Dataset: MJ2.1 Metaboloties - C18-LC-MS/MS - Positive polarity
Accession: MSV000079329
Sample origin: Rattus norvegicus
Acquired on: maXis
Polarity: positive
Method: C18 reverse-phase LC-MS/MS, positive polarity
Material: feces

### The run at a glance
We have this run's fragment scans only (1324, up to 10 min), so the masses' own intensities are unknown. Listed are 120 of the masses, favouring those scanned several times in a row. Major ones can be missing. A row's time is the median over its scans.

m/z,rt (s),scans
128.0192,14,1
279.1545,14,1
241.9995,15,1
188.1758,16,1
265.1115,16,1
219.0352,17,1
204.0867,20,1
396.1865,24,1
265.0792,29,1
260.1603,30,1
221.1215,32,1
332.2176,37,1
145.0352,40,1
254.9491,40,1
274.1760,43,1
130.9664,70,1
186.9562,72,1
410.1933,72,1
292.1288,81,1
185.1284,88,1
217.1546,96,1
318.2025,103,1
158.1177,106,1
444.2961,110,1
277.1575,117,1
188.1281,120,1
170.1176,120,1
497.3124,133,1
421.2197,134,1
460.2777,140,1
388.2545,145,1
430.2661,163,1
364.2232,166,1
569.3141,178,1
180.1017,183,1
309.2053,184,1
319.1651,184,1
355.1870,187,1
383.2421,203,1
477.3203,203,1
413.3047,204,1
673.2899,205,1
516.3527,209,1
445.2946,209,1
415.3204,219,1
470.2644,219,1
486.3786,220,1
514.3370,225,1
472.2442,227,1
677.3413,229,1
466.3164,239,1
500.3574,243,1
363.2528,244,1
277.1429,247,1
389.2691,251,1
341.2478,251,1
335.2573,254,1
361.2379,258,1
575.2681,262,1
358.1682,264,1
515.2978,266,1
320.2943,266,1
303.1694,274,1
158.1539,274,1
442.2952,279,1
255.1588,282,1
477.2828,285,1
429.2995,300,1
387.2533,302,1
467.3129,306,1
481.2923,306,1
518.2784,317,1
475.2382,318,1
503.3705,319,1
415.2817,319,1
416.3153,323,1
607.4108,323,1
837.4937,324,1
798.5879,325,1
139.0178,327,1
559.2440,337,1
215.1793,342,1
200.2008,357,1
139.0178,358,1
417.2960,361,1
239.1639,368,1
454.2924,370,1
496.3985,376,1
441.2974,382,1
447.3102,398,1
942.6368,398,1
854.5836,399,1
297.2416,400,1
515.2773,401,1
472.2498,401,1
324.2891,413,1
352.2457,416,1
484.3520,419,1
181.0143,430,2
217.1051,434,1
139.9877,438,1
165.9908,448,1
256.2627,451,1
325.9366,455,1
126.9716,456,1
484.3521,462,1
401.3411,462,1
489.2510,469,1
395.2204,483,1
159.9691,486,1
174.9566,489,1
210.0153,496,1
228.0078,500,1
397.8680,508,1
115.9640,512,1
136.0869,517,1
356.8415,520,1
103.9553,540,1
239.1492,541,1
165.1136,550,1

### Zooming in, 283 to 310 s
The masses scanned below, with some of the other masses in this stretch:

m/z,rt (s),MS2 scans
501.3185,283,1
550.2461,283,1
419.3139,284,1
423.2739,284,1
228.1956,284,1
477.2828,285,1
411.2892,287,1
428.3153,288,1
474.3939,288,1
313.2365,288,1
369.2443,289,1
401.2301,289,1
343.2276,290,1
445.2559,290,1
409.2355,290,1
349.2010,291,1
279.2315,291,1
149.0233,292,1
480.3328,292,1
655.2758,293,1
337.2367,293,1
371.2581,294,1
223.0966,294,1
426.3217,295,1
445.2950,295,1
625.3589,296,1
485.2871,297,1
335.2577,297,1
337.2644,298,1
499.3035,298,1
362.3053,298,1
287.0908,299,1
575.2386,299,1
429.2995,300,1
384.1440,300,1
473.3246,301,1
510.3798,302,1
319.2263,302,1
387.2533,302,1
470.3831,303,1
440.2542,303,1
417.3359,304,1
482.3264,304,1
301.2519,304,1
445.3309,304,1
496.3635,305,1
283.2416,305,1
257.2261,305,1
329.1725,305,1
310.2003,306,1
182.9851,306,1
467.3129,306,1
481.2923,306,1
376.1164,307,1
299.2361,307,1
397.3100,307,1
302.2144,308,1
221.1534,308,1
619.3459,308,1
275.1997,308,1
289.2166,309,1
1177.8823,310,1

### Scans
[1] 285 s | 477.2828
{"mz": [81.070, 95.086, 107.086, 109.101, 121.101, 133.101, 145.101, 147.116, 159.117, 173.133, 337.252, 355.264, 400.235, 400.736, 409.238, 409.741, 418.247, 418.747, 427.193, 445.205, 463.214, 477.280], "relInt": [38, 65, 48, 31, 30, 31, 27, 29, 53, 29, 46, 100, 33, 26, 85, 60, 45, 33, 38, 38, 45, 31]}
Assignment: By mass alone: 173.133 C13H17+, 159.117 C12H15+, 147.116 C11H15+, 145.101 C11H13+, 133.101 C10H13+, 121.101 C9H13+, 109.101 C8H13+, 107.086 C8H11+, 95.086 C7H11+, 81.070 C6H9+. Ranked ion formulas (unconfirmed): C27H41O7+, score 0.39.

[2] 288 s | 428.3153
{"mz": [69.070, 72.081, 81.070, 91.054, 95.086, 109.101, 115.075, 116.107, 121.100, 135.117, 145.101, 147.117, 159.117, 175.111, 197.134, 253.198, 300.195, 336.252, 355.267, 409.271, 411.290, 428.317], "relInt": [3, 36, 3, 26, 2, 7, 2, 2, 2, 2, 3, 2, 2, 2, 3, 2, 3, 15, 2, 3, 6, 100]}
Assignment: Composition C27H42NO3+; not identified further. Confidence 1.00.
Assigned peaks: 69.070 = C5H9+; 72.081 = C4H10N+; 81.070 = C6H9+; 91.054 = C7H7+; 95.086 = C7H11+; 109.101 = C8H13+; 115.075 = C6H11O2+; 116.107 = C6H14NO+; 121.100 = C9H13+; 135.117 = C10H15+; 145.101 = C11H13+; 147.117 = C11H15+; 159.117 = C12H15+; 175.111 = C12H15O+; 300.195 = C19H26NO2+; 336.252 = C20H34NO3+; 411.290 = C27H39O3+; 428.317 = C27H42NO3+ precursor

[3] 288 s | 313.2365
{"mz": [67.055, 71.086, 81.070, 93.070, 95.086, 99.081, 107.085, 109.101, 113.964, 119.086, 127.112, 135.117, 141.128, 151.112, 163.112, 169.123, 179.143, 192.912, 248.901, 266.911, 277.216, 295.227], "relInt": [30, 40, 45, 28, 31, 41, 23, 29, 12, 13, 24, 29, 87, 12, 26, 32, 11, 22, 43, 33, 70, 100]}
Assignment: Composition C18H33O4+; not identified further. Confidence 1.00.
Assigned peaks: 67.055 = C5H7+; 71.086 = C5H11+; 81.070 = C6H9+; 93.070 = C7H9+; 95.086 = C7H11+; 99.081 = C6H11O+; 107.085 = C8H11+; 109.101 = C8H13+; 119.086 = C9H11+; 127.112 = C8H15O+; 135.117 = C10H15+; 141.128 = C9H17O+; 151.112 = C10H15O+; 163.112 = C11H15O+; 169.123 = C10H17O2+; 179.143 = C12H19O+; 277.216 = C18H29O2+; 295.227 = C18H31O3+

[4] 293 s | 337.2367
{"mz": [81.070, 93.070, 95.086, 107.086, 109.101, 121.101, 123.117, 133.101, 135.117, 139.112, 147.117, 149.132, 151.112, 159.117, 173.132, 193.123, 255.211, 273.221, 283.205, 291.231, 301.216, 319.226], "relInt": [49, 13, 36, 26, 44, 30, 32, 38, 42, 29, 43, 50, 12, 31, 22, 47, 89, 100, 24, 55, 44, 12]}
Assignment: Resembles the [M+H]+ spectrum of 1-Naphthalenepentanoic acid, decahydro-5-(methoxycarbonyl)-beta,5,8a-trimethyl-2-methylene- (C=C1CCC2C(C)(C(=O)OC)CCCC2(C)C1CCC(C)CC(=O)O, m/z 351.2530); the precursor differs by -CH2. (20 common, 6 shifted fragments) Formula C20H32O4, [M+H]+. The scaffold is a hypothesis.
Assigned peaks: 81.070 = C6H9+; 93.070 = C7H9+; 95.086 = C7H11+; 107.086 = C8H11+; 109.101 = C8H13+; 121.101 = C9H13+; 123.117 = C9H15+; 133.101 = C10H13+; 135.117 = C10H15+; 139.112 = C9H15O+; 147.117 = C11H15+; 149.132 = C11H17+; 159.117 = C12H15+; 173.132 = C13H17+; 193.123 = C12H17O2+; 255.211 = C19H27+; 273.221 = C19H29O+; 283.205 = C20H27O+; 291.231 = C19H31O2+; 301.216 = C20H29O2+; 319.226 = C20H31O3+

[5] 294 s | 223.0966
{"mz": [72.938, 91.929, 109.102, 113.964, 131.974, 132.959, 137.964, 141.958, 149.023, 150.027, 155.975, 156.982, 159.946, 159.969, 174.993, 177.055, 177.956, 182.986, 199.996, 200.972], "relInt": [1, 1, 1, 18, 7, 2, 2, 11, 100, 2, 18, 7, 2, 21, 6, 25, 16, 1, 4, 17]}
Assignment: Best structure, with high confidence: Diethyl phthalate, CCOC(=O)c1ccccc1C(=O)OCC (C12H14O4, [M+H]+). Confidence 0.94.
Assigned peaks: 149.023 = C8H5O3+; 177.055 = C10H9O3+
Candidates for C12H14O4 [M+H]+, with the chance of each: Diethyl phthalate, CCOC(=O)c1ccccc1C(=O)OCC 0.94; none of these 0.06

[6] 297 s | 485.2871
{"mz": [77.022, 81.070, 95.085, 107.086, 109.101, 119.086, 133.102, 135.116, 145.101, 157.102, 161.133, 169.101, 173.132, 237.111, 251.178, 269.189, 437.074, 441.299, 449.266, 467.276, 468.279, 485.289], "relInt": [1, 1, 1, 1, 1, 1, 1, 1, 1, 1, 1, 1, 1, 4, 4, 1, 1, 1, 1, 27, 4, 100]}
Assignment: Likely formula C27H42O6 ([M+Na]+, ion C27H42NaO6+). Confidence 0.95. Class: Steroids and steroid derivatives.
Assigned peaks: 109.101 = C8H13+; 169.101 = C13H13+; 237.111 = C11H18NaO4+; 251.178 = C19H23+; 467.276 = C27H40NaO5+; 485.289 = C27H42NaO6+ precursor

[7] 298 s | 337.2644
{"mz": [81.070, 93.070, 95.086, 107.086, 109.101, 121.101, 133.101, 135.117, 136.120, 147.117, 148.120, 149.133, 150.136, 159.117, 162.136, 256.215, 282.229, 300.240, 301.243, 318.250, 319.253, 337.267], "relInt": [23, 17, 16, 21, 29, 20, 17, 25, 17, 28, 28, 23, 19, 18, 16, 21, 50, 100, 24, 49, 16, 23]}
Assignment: Ion formula probably C21H35O3+. What was isolated is the M+2 isotope of that ion.

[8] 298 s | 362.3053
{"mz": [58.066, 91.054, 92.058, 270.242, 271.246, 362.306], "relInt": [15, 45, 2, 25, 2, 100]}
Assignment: Likely C[N+](C)(CCCCCCCCCCCCCC(=O)O)Cc1ccccc1 or a close isomer (C23H40NO2, [M]+). Confidence 0.77. Class: Benzene and substituted derivatives.
Assigned peaks: 58.066 = C3H8N+; 91.054 = C7H7+; 270.242 = C16H32NO2+; 362.306 = C23H40NO2+ precursor

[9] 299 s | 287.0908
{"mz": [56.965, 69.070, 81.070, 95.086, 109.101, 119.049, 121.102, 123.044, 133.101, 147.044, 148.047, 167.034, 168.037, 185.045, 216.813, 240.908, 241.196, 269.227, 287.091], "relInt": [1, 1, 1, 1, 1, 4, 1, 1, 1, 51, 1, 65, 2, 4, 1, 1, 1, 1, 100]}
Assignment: [M+H]+ of C16H14O5, probably Sakuranetin, COc1cc(O)c2c(c1)OC(c1ccc(O)cc1)CC2=O. Confidence 0.74.
Assigned peaks: 119.049 = C8H7O+; 147.044 = C9H7O2+; 167.034 = C8H7O4+; 185.045 = C8H9O5+; 287.091 = C16H15O5+ precursor
Candidates for C16H14O5 [M+H]+, with the chance of each: Sakuranetin, COc1cc(O)c2c(c1)OC(c1ccc(O)cc1)CC2=O 0.74; none of these 0.26

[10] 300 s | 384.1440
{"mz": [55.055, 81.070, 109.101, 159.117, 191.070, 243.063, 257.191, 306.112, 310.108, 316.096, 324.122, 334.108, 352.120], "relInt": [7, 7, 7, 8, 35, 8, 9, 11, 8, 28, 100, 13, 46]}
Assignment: Likely formula C21H21NO6 ([M+H]+, ion C21H22NO6+). Confidence 0.84.
Assigned peaks: 55.055 = C4H7+; 81.070 = C6H9+; 109.101 = C8H13+; 159.117 = C12H15+; 191.070 = C11H11O3+; 306.112 = C19H16NO3+; 310.108 = C18H16NO4+; 316.096 = C20H14NO3+; 324.122 = C19H18NO4+; 334.108 = C20H16NO4+

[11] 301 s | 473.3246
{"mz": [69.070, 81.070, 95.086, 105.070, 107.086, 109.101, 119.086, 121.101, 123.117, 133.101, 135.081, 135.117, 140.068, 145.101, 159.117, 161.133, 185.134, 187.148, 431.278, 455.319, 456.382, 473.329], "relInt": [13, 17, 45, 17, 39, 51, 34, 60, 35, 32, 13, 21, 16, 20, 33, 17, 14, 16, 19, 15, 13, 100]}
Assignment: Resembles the [M+H-H2O]+ spectrum of terpestacin (CC1=CCC2(C)C(=O)C(O)=C(C(C)CO)C2CC=C(C)C(O)CCC(C)=CCC1, m/z 385.2737); the precursor differs by +C4H8O2. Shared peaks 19, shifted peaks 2. That gives C29H45O5+. The scaffold is a hypothesis.
Assigned peaks: 81.070 = C6H9+; 95.086 = C7H11+; 105.070 = C8H9+; 107.086 = C8H11+; 109.101 = C8H13+; 119.086 = C9H11+; 121.101 = C9H13+; 123.117 = C9H15+; 133.101 = C10H13+; 135.117 = C10H15+; 145.101 = C11H13+; 159.117 = C12H15+; 161.133 = C12H17+; 187.148 = C14H19+; 473.329 = C29H45O5+ precursor

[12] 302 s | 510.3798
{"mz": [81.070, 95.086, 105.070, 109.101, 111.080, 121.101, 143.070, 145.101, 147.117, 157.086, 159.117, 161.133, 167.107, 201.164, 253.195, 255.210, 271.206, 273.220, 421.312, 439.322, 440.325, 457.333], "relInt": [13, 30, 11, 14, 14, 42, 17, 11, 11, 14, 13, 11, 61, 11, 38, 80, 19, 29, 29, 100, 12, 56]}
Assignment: Likely formula C29H48O6 ([M+NH4]+, ion C29H52NO6+). Confidence 0.93.
Assigned peaks: 81.070 = C6H9+; 95.086 = C7H11+; 105.070 = C8H9+; 109.101 = C8H13+; 111.080 = C7H11O+; 121.101 = C9H13+; 143.070 = C7H11O3+; 145.101 = C11H13+; 147.117 = C11H15+; 157.086 = C8H13O3+; 159.117 = C12H15+; 161.133 = C12H17+; 167.107 = C10H15O2+; 201.164 = C15H21+; 253.195 = C19H25+; 255.210 = C19H27+; 271.206 = C19H27O+; 273.220 = C19H29O+; 421.312 = C29H41O2+; 439.322 = C29H43O3+; 457.333 = C29H45O4+

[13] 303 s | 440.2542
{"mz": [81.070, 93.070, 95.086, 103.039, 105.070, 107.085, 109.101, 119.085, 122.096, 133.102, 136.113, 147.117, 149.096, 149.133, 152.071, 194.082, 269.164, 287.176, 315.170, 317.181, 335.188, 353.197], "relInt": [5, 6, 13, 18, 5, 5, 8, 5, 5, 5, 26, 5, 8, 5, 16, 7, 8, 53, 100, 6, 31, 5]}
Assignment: Ranked ion formulas (unconfirmed): C25H34N3O4+, score 0.60. The first would be C25H33N3O4 as [M+H]+. Under C25H34N3O4+: peaks explained: 315.170 C18H23N2O3+, 287.176 C17H23N2O2+, 269.164 C17H21N2O+, 194.082 C10H12NO3+, 152.071 C8H10NO2+, 149.133 C11H17+, 149.096 C10H13O+, 147.117 C11H15+, 136.113 C9H14N+, 133.102 C10H13+, 122.096 C8H12N+, 119.085 C9H11+, 109.101 C8H13+, 107.085 C8H11+, 105.070 C8H9+, 103.039 C4H7O3+, 95.086 C7H11+, 93.070 C7H9+, 81.070 C6H9+.

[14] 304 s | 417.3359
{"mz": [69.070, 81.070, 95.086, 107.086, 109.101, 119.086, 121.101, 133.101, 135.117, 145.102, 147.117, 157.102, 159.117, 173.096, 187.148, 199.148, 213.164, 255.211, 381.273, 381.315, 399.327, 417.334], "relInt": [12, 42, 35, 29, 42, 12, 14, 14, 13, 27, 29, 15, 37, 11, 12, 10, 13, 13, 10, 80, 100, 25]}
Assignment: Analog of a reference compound (CC(C)CCCC(C)C1CCC2C3CC4OC45CC(O)CCC5(C)C3CCC12C); mass difference +13.9793, +O -H2. (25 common, 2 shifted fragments) Likely C27H44O3, observed as [M+H]+. Most simply CH2 oxidized to a carbonyl, position undetermined. The formula is firmer than the structure.
Assigned peaks: 69.070 = C5H9+; 81.070 = C6H9+; 95.086 = C7H11+; 107.086 = C8H11+; 109.101 = C8H13+; 119.086 = C9H11+; 121.101 = C9H13+; 133.101 = C10H13+; 135.117 = C10H15+; 145.102 = C11H13+; 147.117 = C11H15+; 157.102 = C12H13+; 159.117 = C12H15+; 173.096 = C12H13O+; 187.148 = C14H19+; 199.148 = C15H19+; 213.164 = C16H21+; 255.211 = C19H27+; 381.315 = C27H41O+; 399.327 = C27H43O2+; 417.334 = C27H45O3+ precursor

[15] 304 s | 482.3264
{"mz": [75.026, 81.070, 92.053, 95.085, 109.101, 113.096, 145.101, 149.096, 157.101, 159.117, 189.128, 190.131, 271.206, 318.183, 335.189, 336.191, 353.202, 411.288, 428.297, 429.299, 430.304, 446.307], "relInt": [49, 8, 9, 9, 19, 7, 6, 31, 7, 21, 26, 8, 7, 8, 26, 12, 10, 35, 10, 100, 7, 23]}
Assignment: Ion formula probably C30H44NO4+. Another ion of the same compound would help confirm this. Confidence 0.73.
Assigned peaks: 81.070 = C6H9+; 95.085 = C7H11+; 109.101 = C8H13+; 113.096 = C7H13O+; 145.101 = C11H13+; 149.096 = C10H13O+; 157.101 = C12H13+; 159.117 = C12H15+; 189.128 = C13H17O+; 271.206 = C19H27O+; 335.189 = C22H25NO2+•; 411.288 = C27H39O3+; 428.297 = C30H38NO+; 429.299 = C27H41O4+; 446.307 = C30H40NO2+

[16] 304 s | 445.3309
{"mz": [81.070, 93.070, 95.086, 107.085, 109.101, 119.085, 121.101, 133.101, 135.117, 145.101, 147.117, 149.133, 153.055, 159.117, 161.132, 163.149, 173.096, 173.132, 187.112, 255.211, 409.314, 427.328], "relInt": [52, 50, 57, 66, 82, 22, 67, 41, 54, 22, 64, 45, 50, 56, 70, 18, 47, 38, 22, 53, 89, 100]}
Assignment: Composition C28H45O4+; not identified further. Confidence 0.99.
Assigned peaks: 81.070 = C6H9+; 93.070 = C7H9+; 95.086 = C7H11+; 107.085 = C8H11+; 109.101 = C8H13+; 119.085 = C9H11+; 121.101 = C9H13+; 133.101 = C10H13+; 135.117 = C10H15+; 145.101 = C11H13+; 147.117 = C11H15+; 149.133 = C11H17+; 153.055 = C8H9O3+; 159.117 = C12H15+; 161.132 = C12H17+; 163.149 = C12H19+; 173.096 = C12H13O+; 173.132 = C13H17+; 187.112 = C13H15O+; 255.211 = C19H27+

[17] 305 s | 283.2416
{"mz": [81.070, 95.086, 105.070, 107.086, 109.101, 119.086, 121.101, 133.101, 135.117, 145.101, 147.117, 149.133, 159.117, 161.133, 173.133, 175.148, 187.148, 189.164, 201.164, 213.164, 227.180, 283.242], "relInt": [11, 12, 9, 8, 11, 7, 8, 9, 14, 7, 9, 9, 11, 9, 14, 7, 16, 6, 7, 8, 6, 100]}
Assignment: Composition C21H31+; not identified further. Confidence 0.95.
Assigned peaks: 81.070 = C6H9+; 95.086 = C7H11+; 105.070 = C8H9+; 107.086 = C8H11+; 109.101 = C8H13+; 119.086 = C9H11+; 121.101 = C9H13+; 133.101 = C10H13+; 135.117 = C10H15+; 145.101 = C11H13+; 147.117 = C11H15+; 149.133 = C11H17+; 159.117 = C12H15+; 161.133 = C12H17+; 173.133 = C13H17+; 175.148 = C13H19+; 187.148 = C14H19+; 189.164 = C14H21+; 201.164 = C15H21+; 213.164 = C16H21+; 227.180 = C17H23+; 283.242 = C21H31+ precursor
Candidates for C21H34O2 [M+H-2H2O]+, with the chance of each: C=CC1CCC2C3C(O)CC4CC(O)CCC4(C)C3CCC12C 0.16; C=CC1CCC2C3CCC4CC(O)CCC4(C)C3CC(O)C12C 0.09; none of these 0.75

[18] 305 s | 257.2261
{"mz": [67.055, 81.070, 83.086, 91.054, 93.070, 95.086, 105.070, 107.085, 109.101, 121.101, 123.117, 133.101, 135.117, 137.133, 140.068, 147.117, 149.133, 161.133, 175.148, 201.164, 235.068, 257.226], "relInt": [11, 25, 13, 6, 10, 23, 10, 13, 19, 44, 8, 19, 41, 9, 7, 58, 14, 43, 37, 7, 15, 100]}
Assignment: Composition C19H29+; not identified further. Confidence 1.00.
Assigned peaks: 67.055 = C5H7+; 81.070 = C6H9+; 83.086 = C6H11+; 91.054 = C7H7+; 93.070 = C7H9+; 95.086 = C7H11+; 105.070 = C8H9+; 107.085 = C8H11+; 109.101 = C8H13+; 121.101 = C9H13+; 123.117 = C9H15+; 133.101 = C10H13+; 135.117 = C10H15+; 137.133 = C10H17+; 147.117 = C11H15+; 149.133 = C11H17+; 161.133 = C12H17+; 175.148 = C13H19+; 201.164 = C15H21+; 257.226 = C19H29+ precursor
Candidates, with the chance of each: Androstane-3,17-diol, CC12CCC3C(CCC4CC(O)CCC43C)C1CCC2O as [M+H-2H2O]+ 0.17; CC12CCCC1C1CC=C3CC(O)CCC3(C)C1CC2 as [M+H-H2O]+ 0.09; CC12CCCC=C1CCC1C2CCC2(C)C(O)CCC12 as [M+H-H2O]+ 0.09; none of these 0.65

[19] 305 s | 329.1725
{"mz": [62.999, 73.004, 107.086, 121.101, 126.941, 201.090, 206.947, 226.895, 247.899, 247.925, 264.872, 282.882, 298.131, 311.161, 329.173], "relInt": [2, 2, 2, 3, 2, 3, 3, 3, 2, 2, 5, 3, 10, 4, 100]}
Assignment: Ion formula probably C18H26NaO4+. This scan alone may not settle the call.

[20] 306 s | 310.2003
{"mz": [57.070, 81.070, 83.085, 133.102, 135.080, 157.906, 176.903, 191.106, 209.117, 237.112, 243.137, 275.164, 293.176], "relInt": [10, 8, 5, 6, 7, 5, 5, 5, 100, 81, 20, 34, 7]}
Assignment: Ion formula probably C17H28NO4+. Confidence 0.61.
Assigned peaks: 57.070 = C4H9+; 81.070 = C6H9+; 83.085 = C6H11+; 133.102 = C10H13+; 135.080 = C9H11O+; 209.117 = C12H17O3+; 237.112 = C13H17O4+; 243.137 = C16H19O2+; 275.164 = C17H23O3+; 293.176 = C17H25O4+

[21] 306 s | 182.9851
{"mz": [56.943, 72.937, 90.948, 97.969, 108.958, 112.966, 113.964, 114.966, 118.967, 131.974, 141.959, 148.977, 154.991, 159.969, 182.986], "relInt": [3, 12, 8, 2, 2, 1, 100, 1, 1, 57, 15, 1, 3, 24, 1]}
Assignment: Likely inorganic or metal-containing ion. Confidence 0.80.

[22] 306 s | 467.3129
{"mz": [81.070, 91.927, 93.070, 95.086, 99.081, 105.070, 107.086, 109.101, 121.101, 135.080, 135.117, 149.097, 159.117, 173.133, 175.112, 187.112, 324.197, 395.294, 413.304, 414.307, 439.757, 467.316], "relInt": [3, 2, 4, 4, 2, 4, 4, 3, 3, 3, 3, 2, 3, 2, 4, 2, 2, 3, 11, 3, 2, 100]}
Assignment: Ion formula probably C28H44NaO4+. Confidence 0.63.
Assigned peaks: 81.070 = C6H9+; 93.070 = C7H9+; 95.086 = C7H11+; 99.081 = C6H11O+; 105.070 = C8H9+; 107.086 = C8H11+; 109.101 = C8H13+; 121.101 = C9H13+; 135.080 = C9H11O+; 135.117 = C10H15+; 159.117 = C12H15+; 173.133 = C13H17+; 175.112 = C12H15O+; 187.112 = C13H15O+; 467.316 = C28H44NaO4+ precursor

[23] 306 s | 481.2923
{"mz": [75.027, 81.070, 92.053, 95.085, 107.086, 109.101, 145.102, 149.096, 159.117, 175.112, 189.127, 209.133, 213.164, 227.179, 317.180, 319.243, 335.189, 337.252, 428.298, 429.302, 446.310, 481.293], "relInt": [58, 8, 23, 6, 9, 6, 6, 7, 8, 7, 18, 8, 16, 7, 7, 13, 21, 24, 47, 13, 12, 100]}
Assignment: Ion formula probably C28H42NaO5+. Another ion of the same compound would help confirm this.

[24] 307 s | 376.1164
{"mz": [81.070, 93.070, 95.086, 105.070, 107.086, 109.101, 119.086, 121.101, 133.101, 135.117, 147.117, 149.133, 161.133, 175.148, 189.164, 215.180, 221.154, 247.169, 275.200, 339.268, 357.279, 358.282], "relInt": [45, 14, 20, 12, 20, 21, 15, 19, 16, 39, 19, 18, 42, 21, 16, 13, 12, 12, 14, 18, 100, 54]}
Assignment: By mass alone: 161.133 C12H17+, 149.133 C11H17+, 147.117 C11H15+, 135.117 C10H15+, 133.101 C10H13+, 121.101 C9H13+, 119.086 C9H11+, 109.101 C8H13+, 107.086 C8H11+, 105.070 C8H9+, 95.086 C7H11+, 93.070 C7H9+, 81.070 C6H9+.

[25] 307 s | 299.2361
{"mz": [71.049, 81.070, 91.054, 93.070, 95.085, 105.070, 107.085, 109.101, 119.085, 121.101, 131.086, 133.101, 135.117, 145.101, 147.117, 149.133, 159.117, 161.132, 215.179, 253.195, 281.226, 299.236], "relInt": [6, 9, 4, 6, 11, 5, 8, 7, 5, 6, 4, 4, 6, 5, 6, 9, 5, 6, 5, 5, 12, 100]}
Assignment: Ion formula probably C21H31O+. Confidence 0.80.
Assigned peaks: 71.049 = C4H7O+; 81.070 = C6H9+; 91.054 = C7H7+; 93.070 = C7H9+; 95.085 = C7H11+; 105.070 = C8H9+; 107.085 = C8H11+; 109.101 = C8H13+; 119.085 = C9H11+; 121.101 = C9H13+; 131.086 = C10H11+; 133.101 = C10H13+; 135.117 = C10H15+; 145.101 = C11H13+; 147.117 = C11H15+; 149.133 = C11H17+; 159.117 = C12H15+; 161.132 = C12H17+; 215.179 = C16H23+; 253.195 = C19H25+; 281.226 = C21H29+; 299.236 = C21H31O+ precursor

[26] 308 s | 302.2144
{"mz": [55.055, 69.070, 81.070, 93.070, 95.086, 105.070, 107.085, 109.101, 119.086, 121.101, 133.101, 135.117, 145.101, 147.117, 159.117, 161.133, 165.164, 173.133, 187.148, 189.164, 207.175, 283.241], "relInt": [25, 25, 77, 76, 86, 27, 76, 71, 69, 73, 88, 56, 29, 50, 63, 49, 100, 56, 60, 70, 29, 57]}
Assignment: Ion formula probably C16H32NO2S+. The call may need more than this one scan. Confidence 0.54.
Assigned peaks: 55.055 = C4H7+; 69.070 = C5H9+; 81.070 = C6H9+; 93.070 = C7H9+; 95.086 = C7H11+; 105.070 = C8H9+; 107.085 = C8H11+; 109.101 = C8H13+; 119.086 = C9H11+; 121.101 = C9H13+; 133.101 = C10H13+; 135.117 = C10H15+; 145.101 = C11H13+; 147.117 = C11H15+; 159.117 = C12H15+; 161.133 = C12H17+; 165.164 = C12H21+; 173.133 = C13H17+; 187.148 = C14H19+; 189.164 = C14H21+; 207.175 = C14H23O+

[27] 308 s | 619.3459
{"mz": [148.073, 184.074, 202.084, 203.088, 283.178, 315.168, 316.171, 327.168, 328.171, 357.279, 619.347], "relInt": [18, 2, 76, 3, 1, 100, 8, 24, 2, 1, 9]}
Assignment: [M+Na]+ of C33H48N4O6, probably Stercobilinogen, CCC1C(=O)NC(Cc2[nH]c(Cc3[nH]c(CC4NC(=O)C(C)C4CC)c(C)c3CCC(=O)O)c(CCC(=O)O)c2C)C1C. Confidence 0.77.
Assigned peaks: 148.073 = C7H11NNaO+; 202.084 = C10H13NNaO2+; 619.347 = C33H48N4NaO6+ precursor
Candidates for C33H48N4O6 [M+Na]+, with the chance of each: Stercobilinogen, CCC1C(=O)NC(Cc2[nH]c(Cc3[nH]c(CC4NC(=O)C(C)C4CC)c(C)c3CCC(=O)O)c(CCC(=O)O)c2C)C1C 0.77; none of these 0.23

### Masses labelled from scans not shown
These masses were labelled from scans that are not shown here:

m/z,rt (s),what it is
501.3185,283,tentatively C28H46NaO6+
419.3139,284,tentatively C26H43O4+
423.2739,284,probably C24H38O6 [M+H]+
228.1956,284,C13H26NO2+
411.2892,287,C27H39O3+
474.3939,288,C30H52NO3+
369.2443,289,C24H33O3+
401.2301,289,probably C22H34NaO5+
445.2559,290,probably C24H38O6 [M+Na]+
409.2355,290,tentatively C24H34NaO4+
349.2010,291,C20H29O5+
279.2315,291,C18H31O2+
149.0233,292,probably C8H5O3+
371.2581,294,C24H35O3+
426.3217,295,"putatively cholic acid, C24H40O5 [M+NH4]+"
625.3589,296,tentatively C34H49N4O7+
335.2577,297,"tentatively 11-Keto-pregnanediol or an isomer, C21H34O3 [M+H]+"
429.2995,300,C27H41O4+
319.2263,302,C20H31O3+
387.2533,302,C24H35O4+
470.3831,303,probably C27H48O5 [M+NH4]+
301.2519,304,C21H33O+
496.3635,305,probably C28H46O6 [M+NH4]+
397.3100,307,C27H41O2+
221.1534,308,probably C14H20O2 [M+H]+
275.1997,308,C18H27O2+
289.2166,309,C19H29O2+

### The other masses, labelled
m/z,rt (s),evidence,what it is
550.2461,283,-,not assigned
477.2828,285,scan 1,not assigned
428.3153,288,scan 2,C27H42NO3+
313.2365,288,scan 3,C18H33O4+
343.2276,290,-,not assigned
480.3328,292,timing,probably [M+NH4]+ of the molecule that gives 485.2871 (C27H42O6)
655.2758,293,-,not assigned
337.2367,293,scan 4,probably C20H32O4 [M+H]+
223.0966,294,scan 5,"Diethyl phthalate, C12H14O4 [M+H]+, usually a lab contaminant"
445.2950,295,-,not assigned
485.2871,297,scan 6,probably C27H42O6 [M+Na]+
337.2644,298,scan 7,perhaps an isotope peak of C21H35O3+
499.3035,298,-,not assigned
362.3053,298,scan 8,"likely C[N+](C)(CCCCCCCCCCCCCC(=O)O)Cc1ccccc1 or an isomer, C23H40NO2 [M]+"
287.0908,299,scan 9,"likely Sakuranetin, C16H14O5 [M+H]+"
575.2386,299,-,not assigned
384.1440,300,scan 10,probably C21H21NO6 [M+H]+
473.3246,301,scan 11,C29H45O5+
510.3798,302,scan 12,probably C29H48O6 [M+NH4]+
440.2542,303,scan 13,not assigned
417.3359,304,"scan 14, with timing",probably [M+H-2H2O]+ of the molecule that gives 470.3831 (C27H48O5)
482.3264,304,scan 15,tentatively C30H44NO4+
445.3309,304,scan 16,C28H45O4+
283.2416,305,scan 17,C21H31+
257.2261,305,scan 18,C19H29+
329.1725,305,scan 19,tentatively C18H26NaO4+
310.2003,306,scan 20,tentatively C17H28NO4+
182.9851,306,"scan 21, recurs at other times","probably an inorganic or metal-containing ion (perhaps background, or a peak's tail)"
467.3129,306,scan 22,tentatively C28H44NaO4+
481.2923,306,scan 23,tentatively C28H42NaO5+
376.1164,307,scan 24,not assigned
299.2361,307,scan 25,tentatively C21H31O+
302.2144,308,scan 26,tentatively C16H32NO2S+
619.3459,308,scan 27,"likely Stercobilinogen, C33H48N4O6 [M+Na]+"
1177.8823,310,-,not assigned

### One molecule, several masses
- At 297 s, 2 masses probably come from one molecule, C27H42O6: 485.2871 [M+Na]+ and 480.3328 [M+NH4]+.
- At 303 s, 2 masses probably come from one molecule, C27H48O5: 470.3831 [M+NH4]+ and 417.3359 [M+H-2H2O]+.